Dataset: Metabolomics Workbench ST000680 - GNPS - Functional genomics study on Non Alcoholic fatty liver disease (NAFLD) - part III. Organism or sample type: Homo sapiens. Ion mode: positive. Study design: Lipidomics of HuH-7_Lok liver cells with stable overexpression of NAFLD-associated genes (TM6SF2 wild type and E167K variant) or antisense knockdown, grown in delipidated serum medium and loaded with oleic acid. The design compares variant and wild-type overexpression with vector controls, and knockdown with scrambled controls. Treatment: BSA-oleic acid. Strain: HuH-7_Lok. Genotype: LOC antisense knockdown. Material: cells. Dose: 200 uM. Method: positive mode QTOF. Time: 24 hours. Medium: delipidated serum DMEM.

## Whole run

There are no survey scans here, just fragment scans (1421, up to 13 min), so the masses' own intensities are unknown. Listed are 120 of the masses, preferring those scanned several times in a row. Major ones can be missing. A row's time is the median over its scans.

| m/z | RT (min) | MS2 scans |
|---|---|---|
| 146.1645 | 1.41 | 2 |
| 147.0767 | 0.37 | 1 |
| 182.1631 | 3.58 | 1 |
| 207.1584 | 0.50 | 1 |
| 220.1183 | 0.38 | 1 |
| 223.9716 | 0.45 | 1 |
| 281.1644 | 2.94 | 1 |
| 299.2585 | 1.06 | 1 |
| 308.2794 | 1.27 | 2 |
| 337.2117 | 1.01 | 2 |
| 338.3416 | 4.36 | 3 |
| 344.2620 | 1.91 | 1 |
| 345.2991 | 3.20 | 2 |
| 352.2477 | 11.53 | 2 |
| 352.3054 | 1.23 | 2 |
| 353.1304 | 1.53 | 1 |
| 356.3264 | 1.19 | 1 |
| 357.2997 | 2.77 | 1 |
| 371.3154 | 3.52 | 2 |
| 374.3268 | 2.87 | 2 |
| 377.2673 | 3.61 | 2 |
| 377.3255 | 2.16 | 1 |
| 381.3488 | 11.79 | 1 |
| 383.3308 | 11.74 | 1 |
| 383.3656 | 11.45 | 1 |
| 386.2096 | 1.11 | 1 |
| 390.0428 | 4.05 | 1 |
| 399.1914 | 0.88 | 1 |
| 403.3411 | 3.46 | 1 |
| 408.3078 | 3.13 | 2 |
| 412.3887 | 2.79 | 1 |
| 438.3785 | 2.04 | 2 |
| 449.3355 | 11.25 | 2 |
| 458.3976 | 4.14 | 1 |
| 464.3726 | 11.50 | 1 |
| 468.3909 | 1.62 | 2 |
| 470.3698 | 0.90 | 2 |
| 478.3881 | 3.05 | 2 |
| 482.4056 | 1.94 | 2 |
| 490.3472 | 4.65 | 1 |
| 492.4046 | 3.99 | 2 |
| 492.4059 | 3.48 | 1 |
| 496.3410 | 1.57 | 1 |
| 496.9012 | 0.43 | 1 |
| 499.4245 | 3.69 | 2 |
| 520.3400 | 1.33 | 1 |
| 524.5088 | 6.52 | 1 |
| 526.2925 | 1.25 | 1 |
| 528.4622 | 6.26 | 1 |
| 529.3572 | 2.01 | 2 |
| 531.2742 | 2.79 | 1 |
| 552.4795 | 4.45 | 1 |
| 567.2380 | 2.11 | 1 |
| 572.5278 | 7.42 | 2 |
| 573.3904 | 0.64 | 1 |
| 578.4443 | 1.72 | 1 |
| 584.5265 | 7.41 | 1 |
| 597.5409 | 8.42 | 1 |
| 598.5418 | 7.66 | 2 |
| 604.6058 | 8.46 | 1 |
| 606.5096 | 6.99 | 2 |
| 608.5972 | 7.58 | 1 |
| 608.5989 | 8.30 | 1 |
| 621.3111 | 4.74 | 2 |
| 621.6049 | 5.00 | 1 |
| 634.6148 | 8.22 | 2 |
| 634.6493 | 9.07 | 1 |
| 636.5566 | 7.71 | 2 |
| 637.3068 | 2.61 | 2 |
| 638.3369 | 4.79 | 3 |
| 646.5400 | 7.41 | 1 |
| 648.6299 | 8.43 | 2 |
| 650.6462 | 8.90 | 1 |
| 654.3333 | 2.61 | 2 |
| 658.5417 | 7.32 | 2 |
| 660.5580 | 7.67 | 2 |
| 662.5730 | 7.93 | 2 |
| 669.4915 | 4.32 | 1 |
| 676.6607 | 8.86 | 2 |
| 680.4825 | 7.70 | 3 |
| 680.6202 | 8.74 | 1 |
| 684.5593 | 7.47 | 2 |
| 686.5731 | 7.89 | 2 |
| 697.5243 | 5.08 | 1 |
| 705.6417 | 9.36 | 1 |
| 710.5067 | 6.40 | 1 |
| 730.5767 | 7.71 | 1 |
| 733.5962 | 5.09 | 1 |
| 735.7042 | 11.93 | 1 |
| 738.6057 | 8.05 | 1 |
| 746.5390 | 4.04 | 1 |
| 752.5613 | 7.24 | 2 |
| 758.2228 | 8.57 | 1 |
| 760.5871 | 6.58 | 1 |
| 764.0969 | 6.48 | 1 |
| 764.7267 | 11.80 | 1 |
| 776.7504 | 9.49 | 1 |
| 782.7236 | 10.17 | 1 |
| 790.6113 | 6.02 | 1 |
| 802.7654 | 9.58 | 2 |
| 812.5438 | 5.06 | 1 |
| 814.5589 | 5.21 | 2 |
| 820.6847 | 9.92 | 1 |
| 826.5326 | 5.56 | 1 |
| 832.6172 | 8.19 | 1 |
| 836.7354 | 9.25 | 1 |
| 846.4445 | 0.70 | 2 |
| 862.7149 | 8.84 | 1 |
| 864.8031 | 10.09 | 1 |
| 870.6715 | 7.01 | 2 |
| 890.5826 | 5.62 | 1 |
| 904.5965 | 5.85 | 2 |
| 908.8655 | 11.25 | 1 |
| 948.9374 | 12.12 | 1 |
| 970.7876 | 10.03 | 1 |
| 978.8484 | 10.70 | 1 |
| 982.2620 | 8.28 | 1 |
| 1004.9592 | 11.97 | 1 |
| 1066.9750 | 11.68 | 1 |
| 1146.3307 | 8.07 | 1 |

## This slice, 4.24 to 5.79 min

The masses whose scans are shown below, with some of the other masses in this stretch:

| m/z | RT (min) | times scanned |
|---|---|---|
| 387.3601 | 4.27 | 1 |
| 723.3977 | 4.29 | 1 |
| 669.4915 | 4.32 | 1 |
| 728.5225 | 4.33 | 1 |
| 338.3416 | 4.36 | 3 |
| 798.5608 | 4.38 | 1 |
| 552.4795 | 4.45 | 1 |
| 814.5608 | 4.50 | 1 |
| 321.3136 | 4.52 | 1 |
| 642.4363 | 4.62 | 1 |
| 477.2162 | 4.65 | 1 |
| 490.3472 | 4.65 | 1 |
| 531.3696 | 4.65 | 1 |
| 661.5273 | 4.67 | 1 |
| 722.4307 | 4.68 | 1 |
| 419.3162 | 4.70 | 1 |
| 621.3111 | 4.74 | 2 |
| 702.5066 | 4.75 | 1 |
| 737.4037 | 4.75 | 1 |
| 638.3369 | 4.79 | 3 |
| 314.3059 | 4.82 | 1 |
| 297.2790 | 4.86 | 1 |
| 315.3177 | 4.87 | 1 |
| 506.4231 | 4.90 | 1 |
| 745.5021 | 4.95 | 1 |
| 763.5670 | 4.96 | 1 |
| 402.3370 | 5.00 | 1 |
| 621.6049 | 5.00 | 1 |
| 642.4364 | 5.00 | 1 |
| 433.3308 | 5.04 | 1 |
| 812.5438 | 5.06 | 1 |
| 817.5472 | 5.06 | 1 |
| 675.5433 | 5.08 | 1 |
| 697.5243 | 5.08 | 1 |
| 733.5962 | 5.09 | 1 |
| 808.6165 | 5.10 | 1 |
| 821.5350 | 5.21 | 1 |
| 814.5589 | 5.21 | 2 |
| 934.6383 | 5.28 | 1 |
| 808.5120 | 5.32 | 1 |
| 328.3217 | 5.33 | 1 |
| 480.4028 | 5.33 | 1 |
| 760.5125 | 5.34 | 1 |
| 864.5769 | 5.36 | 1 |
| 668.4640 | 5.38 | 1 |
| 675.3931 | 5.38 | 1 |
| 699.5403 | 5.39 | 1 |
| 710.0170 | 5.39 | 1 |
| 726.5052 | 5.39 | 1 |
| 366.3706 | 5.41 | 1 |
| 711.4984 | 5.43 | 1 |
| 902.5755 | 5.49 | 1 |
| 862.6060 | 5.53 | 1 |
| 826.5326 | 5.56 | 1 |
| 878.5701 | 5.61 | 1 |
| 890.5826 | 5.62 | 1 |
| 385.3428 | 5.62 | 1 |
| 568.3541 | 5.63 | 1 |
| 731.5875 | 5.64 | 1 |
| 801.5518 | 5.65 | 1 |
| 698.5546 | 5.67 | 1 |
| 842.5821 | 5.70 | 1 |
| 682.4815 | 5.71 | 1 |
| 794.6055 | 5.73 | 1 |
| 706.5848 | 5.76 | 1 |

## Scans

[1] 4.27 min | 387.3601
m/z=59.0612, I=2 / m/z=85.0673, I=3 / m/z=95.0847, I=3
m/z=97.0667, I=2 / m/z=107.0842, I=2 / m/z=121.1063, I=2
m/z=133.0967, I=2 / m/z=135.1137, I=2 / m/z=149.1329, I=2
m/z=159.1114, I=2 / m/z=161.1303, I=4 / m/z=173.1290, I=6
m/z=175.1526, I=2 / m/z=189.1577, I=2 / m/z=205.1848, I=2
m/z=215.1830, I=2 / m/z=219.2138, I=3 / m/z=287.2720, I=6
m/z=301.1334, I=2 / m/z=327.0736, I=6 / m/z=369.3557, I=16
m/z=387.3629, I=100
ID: Low-mass fragments fit 149.1329 C11H17+, 133.0967 C5H13N2O2+, 59.0612 C2H7N2+. Formula: undetermined. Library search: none.

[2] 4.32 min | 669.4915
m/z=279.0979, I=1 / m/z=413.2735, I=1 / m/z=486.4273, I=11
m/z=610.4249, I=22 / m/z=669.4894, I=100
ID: Ion formula probably C35H71N2NaO6P+. A better scan would help confirm this.

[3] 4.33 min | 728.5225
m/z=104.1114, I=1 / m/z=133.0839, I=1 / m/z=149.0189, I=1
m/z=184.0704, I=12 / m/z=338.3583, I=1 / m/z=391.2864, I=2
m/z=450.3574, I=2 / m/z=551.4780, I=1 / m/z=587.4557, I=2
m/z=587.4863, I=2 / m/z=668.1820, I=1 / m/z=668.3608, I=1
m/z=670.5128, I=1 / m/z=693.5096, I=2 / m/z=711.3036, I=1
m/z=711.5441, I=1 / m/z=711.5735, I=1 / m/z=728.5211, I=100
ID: Ion formula probably C40H75NO8P+.

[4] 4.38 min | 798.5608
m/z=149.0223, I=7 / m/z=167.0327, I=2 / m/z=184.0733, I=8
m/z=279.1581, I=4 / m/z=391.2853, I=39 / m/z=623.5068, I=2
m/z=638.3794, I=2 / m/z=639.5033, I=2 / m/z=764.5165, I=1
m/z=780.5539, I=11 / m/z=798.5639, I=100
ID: Tentatively the lipid PC 36:4;O (C44H80NO9P, [M+H]+). A better scan would help confirm this.
Annotated peaks: 798.5639 C44H81NO9P+ precursor | 780.5539 C44H79NO8P+ | 391.2853 C24H39O4+ | 279.1581 C16H23O4+ | 184.0733 C5H15NO4P+ | 167.0327 C8H7O4+ | 149.0223 C8H5O3+

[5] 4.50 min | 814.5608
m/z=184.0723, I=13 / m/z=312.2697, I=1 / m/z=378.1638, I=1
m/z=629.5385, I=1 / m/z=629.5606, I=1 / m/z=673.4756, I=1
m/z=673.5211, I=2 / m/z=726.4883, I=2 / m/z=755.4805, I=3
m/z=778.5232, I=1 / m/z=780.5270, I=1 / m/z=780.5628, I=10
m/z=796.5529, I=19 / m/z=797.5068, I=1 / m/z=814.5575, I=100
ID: Ion formula probably C44H81NO10P+. Class: Glycerophospholipids.
Annotated peaks: 814.5575 C44H81NO10P+ precursor | 796.5529 C44H79NO9P+ | 755.4805 C41H72O10P+ | 726.4883 C43H69NO6P+ | 184.0723 C5H15NO4P+

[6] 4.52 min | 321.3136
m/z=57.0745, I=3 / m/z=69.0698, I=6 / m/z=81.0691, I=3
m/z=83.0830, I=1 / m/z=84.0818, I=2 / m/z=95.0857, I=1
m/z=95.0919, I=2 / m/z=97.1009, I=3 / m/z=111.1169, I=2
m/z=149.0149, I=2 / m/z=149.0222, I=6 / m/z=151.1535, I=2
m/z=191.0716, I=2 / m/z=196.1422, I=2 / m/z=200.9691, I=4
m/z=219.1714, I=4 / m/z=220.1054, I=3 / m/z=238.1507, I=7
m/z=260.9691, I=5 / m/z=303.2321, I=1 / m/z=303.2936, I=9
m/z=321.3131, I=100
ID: Low-mass fragments fit 111.1169 C8H15+, 97.1009 C7H13+, 95.0857 C7H11+, 84.0818 C5H10N+, 81.0691 C6H9+, 69.0698 C5H9+. Formula: undetermined. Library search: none.

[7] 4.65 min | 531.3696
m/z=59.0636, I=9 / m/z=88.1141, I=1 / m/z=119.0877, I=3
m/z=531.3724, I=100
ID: Ion formula probably C31H52N2O3P+. This ion alone may not settle the call.

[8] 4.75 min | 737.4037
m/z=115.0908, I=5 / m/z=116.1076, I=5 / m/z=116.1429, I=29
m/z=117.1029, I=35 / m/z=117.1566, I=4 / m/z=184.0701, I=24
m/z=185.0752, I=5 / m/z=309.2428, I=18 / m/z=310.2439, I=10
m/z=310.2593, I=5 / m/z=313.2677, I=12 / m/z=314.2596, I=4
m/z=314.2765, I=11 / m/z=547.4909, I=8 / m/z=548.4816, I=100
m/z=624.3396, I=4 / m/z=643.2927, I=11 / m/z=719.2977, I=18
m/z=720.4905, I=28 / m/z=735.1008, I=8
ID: Low-mass fragments fit 117.1029 C5H13N2O+, 116.1429 C7H18N+. Formula: undetermined. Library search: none.

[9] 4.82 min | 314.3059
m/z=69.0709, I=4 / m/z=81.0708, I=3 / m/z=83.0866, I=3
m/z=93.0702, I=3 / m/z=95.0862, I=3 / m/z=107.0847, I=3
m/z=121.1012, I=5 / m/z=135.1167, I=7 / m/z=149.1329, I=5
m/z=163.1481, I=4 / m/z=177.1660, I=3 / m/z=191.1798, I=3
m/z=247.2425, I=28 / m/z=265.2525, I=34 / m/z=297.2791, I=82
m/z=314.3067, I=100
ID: Probably FA 18:1 methyl ester, C19H36O2, as [M+NH4]+.
Annotated peaks: 314.3067 C19H40NO2+ precursor | 297.2791 C19H37O2+ | 265.2525 C18H33O+ | 247.2425 C18H31+ | 163.1481 C12H19+ | 149.1329 C11H17+ | 135.1167 C10H15+ | 121.1012 C9H13+ | 95.0862 C7H11+ | 69.0709 C5H9+

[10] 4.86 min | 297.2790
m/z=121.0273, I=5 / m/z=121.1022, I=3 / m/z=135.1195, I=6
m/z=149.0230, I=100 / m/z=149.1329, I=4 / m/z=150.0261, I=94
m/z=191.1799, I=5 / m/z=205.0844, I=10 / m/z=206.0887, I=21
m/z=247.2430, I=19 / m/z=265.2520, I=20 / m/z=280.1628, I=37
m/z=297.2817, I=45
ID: Comes out with scan 9, and together they fit one molecule, C19H36O2, as [M+NH4]+ there and [M+H]+ here. So this ion is probably C19H37O2+.

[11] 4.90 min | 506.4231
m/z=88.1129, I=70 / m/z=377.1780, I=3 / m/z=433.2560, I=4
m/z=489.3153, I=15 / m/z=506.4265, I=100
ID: Low-mass fragments fit 88.1129 C5H14N+. Formula candidates: C31H56NO4+, score 0.31. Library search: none.

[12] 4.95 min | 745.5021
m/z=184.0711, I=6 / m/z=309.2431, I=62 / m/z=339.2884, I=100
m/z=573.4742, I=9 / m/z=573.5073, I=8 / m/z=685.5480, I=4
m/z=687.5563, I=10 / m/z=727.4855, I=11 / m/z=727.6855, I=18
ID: Ion C40H74O10P+, likely [M+H]+ of C40H73O10P; structure open. Class: Glycerophospholipids.
Annotated peaks: 727.4855 C40H72O9P+ | 573.5073 C34H69O6+ | 573.4742 C33H65O7+ | 339.2884 C21H39O3+ | 309.2431 C19H33O3+

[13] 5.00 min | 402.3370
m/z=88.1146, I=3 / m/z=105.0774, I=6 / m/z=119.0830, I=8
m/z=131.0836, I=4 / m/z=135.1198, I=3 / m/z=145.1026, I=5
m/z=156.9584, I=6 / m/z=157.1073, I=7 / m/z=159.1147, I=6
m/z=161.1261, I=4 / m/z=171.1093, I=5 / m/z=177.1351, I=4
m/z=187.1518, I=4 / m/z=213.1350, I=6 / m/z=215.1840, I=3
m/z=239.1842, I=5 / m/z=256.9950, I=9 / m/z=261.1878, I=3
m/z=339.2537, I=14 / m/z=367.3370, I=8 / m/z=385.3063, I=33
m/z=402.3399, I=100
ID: Formula: undetermined. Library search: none.

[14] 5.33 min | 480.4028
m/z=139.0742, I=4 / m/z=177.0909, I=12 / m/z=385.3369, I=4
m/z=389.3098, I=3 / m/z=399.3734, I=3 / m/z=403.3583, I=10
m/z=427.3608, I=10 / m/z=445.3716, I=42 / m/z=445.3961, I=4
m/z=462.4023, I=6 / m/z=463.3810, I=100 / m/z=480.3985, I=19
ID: Ion formula probably C29H54NO4+. This ion alone may not settle the call.
Annotated peaks: 480.3985 C29H54NO4+ precursor | 463.3810 C29H51O4+ | 403.3583 C27H47O2+ | 177.0909 C11H13O2+ | 139.0742 C8H11O2+

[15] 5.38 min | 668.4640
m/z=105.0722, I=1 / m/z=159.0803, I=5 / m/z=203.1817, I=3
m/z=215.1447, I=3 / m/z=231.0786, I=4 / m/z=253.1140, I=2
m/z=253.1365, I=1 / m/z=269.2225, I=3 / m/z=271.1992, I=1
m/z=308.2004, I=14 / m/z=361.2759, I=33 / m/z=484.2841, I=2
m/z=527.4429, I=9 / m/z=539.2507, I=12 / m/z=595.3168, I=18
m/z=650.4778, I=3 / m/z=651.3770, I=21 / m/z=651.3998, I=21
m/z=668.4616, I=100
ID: Tentatively the lipid PE O-32:5 (C37H66NO7P, [M+H]+).

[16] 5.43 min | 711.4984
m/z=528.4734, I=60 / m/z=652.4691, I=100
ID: Ion formula probably C42H67N2O7+. This ion alone may not settle the call.
Annotated peaks: 652.4691 C41H64O6+•

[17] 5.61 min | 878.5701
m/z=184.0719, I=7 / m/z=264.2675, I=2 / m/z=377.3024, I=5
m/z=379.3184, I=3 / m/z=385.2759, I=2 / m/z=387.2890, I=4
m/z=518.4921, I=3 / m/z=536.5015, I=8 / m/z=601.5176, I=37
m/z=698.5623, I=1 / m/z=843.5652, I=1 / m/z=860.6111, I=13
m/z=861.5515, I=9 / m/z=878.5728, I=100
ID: Ion formula probably C45H85NO13P+. A better scan would help confirm this.
Annotated peaks: 878.5728 C45H85NO13P+ precursor | 861.5515 C45H82O13P+ | 601.5176 C39H69O4+ | 536.5015 C34H66NO3+ | 518.4921 C34H64NO2+ | 387.2890 C25H39O3+ | 379.3184 C24H43O3+ | 377.3024 C24H41O3+ | 264.2675 C18H34N+ | 184.0719 C5H15NO4P+

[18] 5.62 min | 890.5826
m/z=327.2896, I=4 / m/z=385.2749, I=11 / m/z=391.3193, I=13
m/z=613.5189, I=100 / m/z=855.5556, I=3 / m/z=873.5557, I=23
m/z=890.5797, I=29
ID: Ion C46H85NO13P+, likely [M+NH4]+ of C46H81O13P; structure open. A better scan would help confirm this.
Annotated peaks: 890.5797 C46H85NO13P+ precursor | 613.5189 C40H69O4+ | 391.3193 C25H43O3+ | 385.2749 C25H37O3+ | 327.2896 C20H39O3+

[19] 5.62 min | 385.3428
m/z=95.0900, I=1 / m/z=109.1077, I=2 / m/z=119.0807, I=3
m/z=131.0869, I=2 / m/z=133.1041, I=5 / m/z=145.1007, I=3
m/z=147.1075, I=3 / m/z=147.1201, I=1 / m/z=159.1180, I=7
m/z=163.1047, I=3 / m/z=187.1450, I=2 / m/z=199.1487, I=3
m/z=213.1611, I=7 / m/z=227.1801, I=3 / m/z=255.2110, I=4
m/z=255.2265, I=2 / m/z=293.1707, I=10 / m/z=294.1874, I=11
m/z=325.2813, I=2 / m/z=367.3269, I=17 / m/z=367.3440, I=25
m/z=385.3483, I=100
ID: Low-mass fragments fit 145.1007 C11H13+, 119.0807 C4H11N2O2+. Formula: undetermined. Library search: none.

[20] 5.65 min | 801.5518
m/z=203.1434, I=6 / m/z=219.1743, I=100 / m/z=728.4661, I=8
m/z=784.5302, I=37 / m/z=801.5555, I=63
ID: Tentatively Irganox 3114, CC(C)(C)c1cc(Cn2c(=O)n(Cc3cc(C(C)(C)C)c(O)c(C(C)(C)C)c3)c(=O)n(Cc3cc(C(C)(C)C)c(O)c(C(C)(C)C)c3)c2=O)cc(C(C)(C)C)c1O (C48H69N3O6, [M+NH4]+). Class: Benzene and substituted derivatives.
Annotated peaks: 801.5555 C48H73N4O6+ precursor | 784.5302 C48H70N3O6+ | 728.4661 C44H62N3O6+ | 219.1743 C15H23O+ | 203.1434 C14H19O+
Ranked candidates for C48H69N3O6 [M+NH4]+: Irganox 3114, CC(C)(C)c1cc(Cn2c(=O)n(Cc3cc(C(C)(C)C)c(O)c(C(C)(C)C)c3)c(=O)n(Cc3cc(C(C)(C)C)c(O)c(C(C)(C)C)c3)c2=O)cc(C(C)(C)C)c1O: 0.66 | not listed: 0.34

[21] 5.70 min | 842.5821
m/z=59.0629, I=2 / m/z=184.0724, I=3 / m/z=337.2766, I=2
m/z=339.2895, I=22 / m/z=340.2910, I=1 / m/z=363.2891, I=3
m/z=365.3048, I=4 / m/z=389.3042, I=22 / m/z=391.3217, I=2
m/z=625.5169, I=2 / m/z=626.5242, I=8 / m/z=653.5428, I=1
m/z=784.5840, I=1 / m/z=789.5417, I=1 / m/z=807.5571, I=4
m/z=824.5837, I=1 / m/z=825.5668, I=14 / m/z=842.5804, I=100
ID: Ion formula probably C46H83NO10P+. The selected precursor is its M+2 isotope peak.

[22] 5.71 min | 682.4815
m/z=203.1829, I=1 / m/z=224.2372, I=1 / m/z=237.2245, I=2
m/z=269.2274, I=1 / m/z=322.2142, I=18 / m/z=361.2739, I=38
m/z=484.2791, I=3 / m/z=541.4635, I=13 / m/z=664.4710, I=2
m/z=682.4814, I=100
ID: Ion formula probably C38H69NO7P+.
Annotated peaks: 682.4814 C38H69NO7P+ precursor | 664.4710 C38H67NO6P+ | 541.4635 C36H61O3+ | 484.2791 C25H43NO6P+ | 361.2739 C23H37O3+

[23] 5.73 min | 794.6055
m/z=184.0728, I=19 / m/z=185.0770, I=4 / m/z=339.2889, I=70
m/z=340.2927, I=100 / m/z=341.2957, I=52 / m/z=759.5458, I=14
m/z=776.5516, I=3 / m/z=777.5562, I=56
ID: Ion formula probably C46H85NO7P+. This spectrum alone may not be enough to confirm it.

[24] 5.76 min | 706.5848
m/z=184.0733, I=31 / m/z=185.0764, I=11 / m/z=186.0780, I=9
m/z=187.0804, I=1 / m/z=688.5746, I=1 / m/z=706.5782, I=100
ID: Formula candidates: C38H81N3O6P+, score 0.37. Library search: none.

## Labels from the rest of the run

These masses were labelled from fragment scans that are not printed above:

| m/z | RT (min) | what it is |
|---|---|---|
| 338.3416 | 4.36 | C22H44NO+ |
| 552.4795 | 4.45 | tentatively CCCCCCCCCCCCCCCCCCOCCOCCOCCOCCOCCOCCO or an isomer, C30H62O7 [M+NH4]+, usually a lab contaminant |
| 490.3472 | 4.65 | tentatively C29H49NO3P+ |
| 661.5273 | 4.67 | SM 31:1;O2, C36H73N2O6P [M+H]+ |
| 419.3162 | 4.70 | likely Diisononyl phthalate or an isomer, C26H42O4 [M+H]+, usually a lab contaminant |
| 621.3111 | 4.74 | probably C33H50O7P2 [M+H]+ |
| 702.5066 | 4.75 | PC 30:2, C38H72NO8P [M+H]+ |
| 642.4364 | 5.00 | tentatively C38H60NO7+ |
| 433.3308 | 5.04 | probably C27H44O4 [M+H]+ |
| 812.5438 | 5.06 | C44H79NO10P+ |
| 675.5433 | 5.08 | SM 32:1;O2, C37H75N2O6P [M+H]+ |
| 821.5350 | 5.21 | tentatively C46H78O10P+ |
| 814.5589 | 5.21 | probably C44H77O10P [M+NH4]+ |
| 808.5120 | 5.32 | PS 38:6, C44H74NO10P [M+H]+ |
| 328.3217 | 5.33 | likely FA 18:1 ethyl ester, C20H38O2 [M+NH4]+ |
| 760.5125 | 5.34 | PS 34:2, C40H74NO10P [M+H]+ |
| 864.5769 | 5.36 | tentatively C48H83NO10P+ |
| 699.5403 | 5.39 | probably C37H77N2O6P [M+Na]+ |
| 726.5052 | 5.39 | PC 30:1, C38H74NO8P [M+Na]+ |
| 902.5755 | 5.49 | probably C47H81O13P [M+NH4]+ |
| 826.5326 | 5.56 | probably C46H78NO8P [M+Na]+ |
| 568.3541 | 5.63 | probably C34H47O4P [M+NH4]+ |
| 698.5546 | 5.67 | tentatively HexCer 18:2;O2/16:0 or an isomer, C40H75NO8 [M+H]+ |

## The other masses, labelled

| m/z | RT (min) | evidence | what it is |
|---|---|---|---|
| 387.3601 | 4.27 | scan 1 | no label |
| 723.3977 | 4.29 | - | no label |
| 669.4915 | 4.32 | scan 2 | tentatively C35H71N2NaO6P+ |
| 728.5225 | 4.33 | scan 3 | tentatively C40H75NO8P+ |
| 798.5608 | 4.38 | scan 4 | tentatively PC 36:4;O, C44H80NO9P [M+H]+ |
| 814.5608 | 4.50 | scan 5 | tentatively C44H81NO10P+ |
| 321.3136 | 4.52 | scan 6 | no label |
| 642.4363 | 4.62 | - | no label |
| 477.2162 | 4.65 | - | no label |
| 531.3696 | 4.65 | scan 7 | tentatively C31H52N2O3P+ |
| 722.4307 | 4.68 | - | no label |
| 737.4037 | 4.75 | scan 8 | no label |
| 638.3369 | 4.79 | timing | probably [M+NH4]+ of the molecule that gives 621.3111 (C33H50O7P2) |
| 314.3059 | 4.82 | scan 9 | likely FA 18:1 methyl ester, C19H36O2 [M+NH4]+ |
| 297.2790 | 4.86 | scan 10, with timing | probably [M+H]+ of the molecule that gives 314.3059 (likely FA 18:1 methyl ester) |
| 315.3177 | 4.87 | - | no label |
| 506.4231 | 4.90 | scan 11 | no label |
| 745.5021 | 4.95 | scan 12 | probably C40H73O10P [M+H]+ |
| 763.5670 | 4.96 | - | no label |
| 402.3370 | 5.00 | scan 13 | no label |
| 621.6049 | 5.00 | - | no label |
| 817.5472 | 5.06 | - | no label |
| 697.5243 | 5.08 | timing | probably [M+Na]+ of the molecule that gives 675.5433 (SM 32:1;O2) |
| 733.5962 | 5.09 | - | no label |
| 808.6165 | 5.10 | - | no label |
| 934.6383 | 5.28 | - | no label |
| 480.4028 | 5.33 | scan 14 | tentatively C29H54NO4+ |
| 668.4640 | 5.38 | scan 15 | tentatively PE O-32:5, C37H66NO7P [M+H]+ |
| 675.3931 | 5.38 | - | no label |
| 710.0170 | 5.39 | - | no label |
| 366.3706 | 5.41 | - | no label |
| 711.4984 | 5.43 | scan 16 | tentatively C42H67N2O7+ |
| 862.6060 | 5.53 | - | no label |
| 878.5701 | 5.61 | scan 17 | tentatively C45H85NO13P+ |
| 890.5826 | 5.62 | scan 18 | probably C46H81O13P [M+NH4]+ |
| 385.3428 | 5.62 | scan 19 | no label |
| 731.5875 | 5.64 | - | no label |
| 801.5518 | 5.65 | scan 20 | tentatively Irganox 3114, C48H69N3O6 [M+NH4]+, usually a lab contaminant |
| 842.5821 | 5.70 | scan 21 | perhaps an isotope peak of C46H83NO10P+ |
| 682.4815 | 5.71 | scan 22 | tentatively C38H69NO7P+ |
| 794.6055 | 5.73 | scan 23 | tentatively C46H85NO7P+ |
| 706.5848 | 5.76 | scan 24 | no label |

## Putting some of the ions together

- At 4.74 min, 2 masses probably come from one molecule, C33H50O7P2: 621.3111 [M+H]+ and 638.3369 [M+NH4]+.
- At 4.82 min, 2 masses probably come from one molecule, likely FA 18:1 methyl ester (C19H36O2): 314.3059 [M+NH4]+ and 297.2790 [M+H]+.
- At 5.08 min, 2 masses probably come from one molecule, SM 32:1;O2 (C37H75N2O6P): 675.5433 [M+H]+ and 697.5243 [M+Na]+.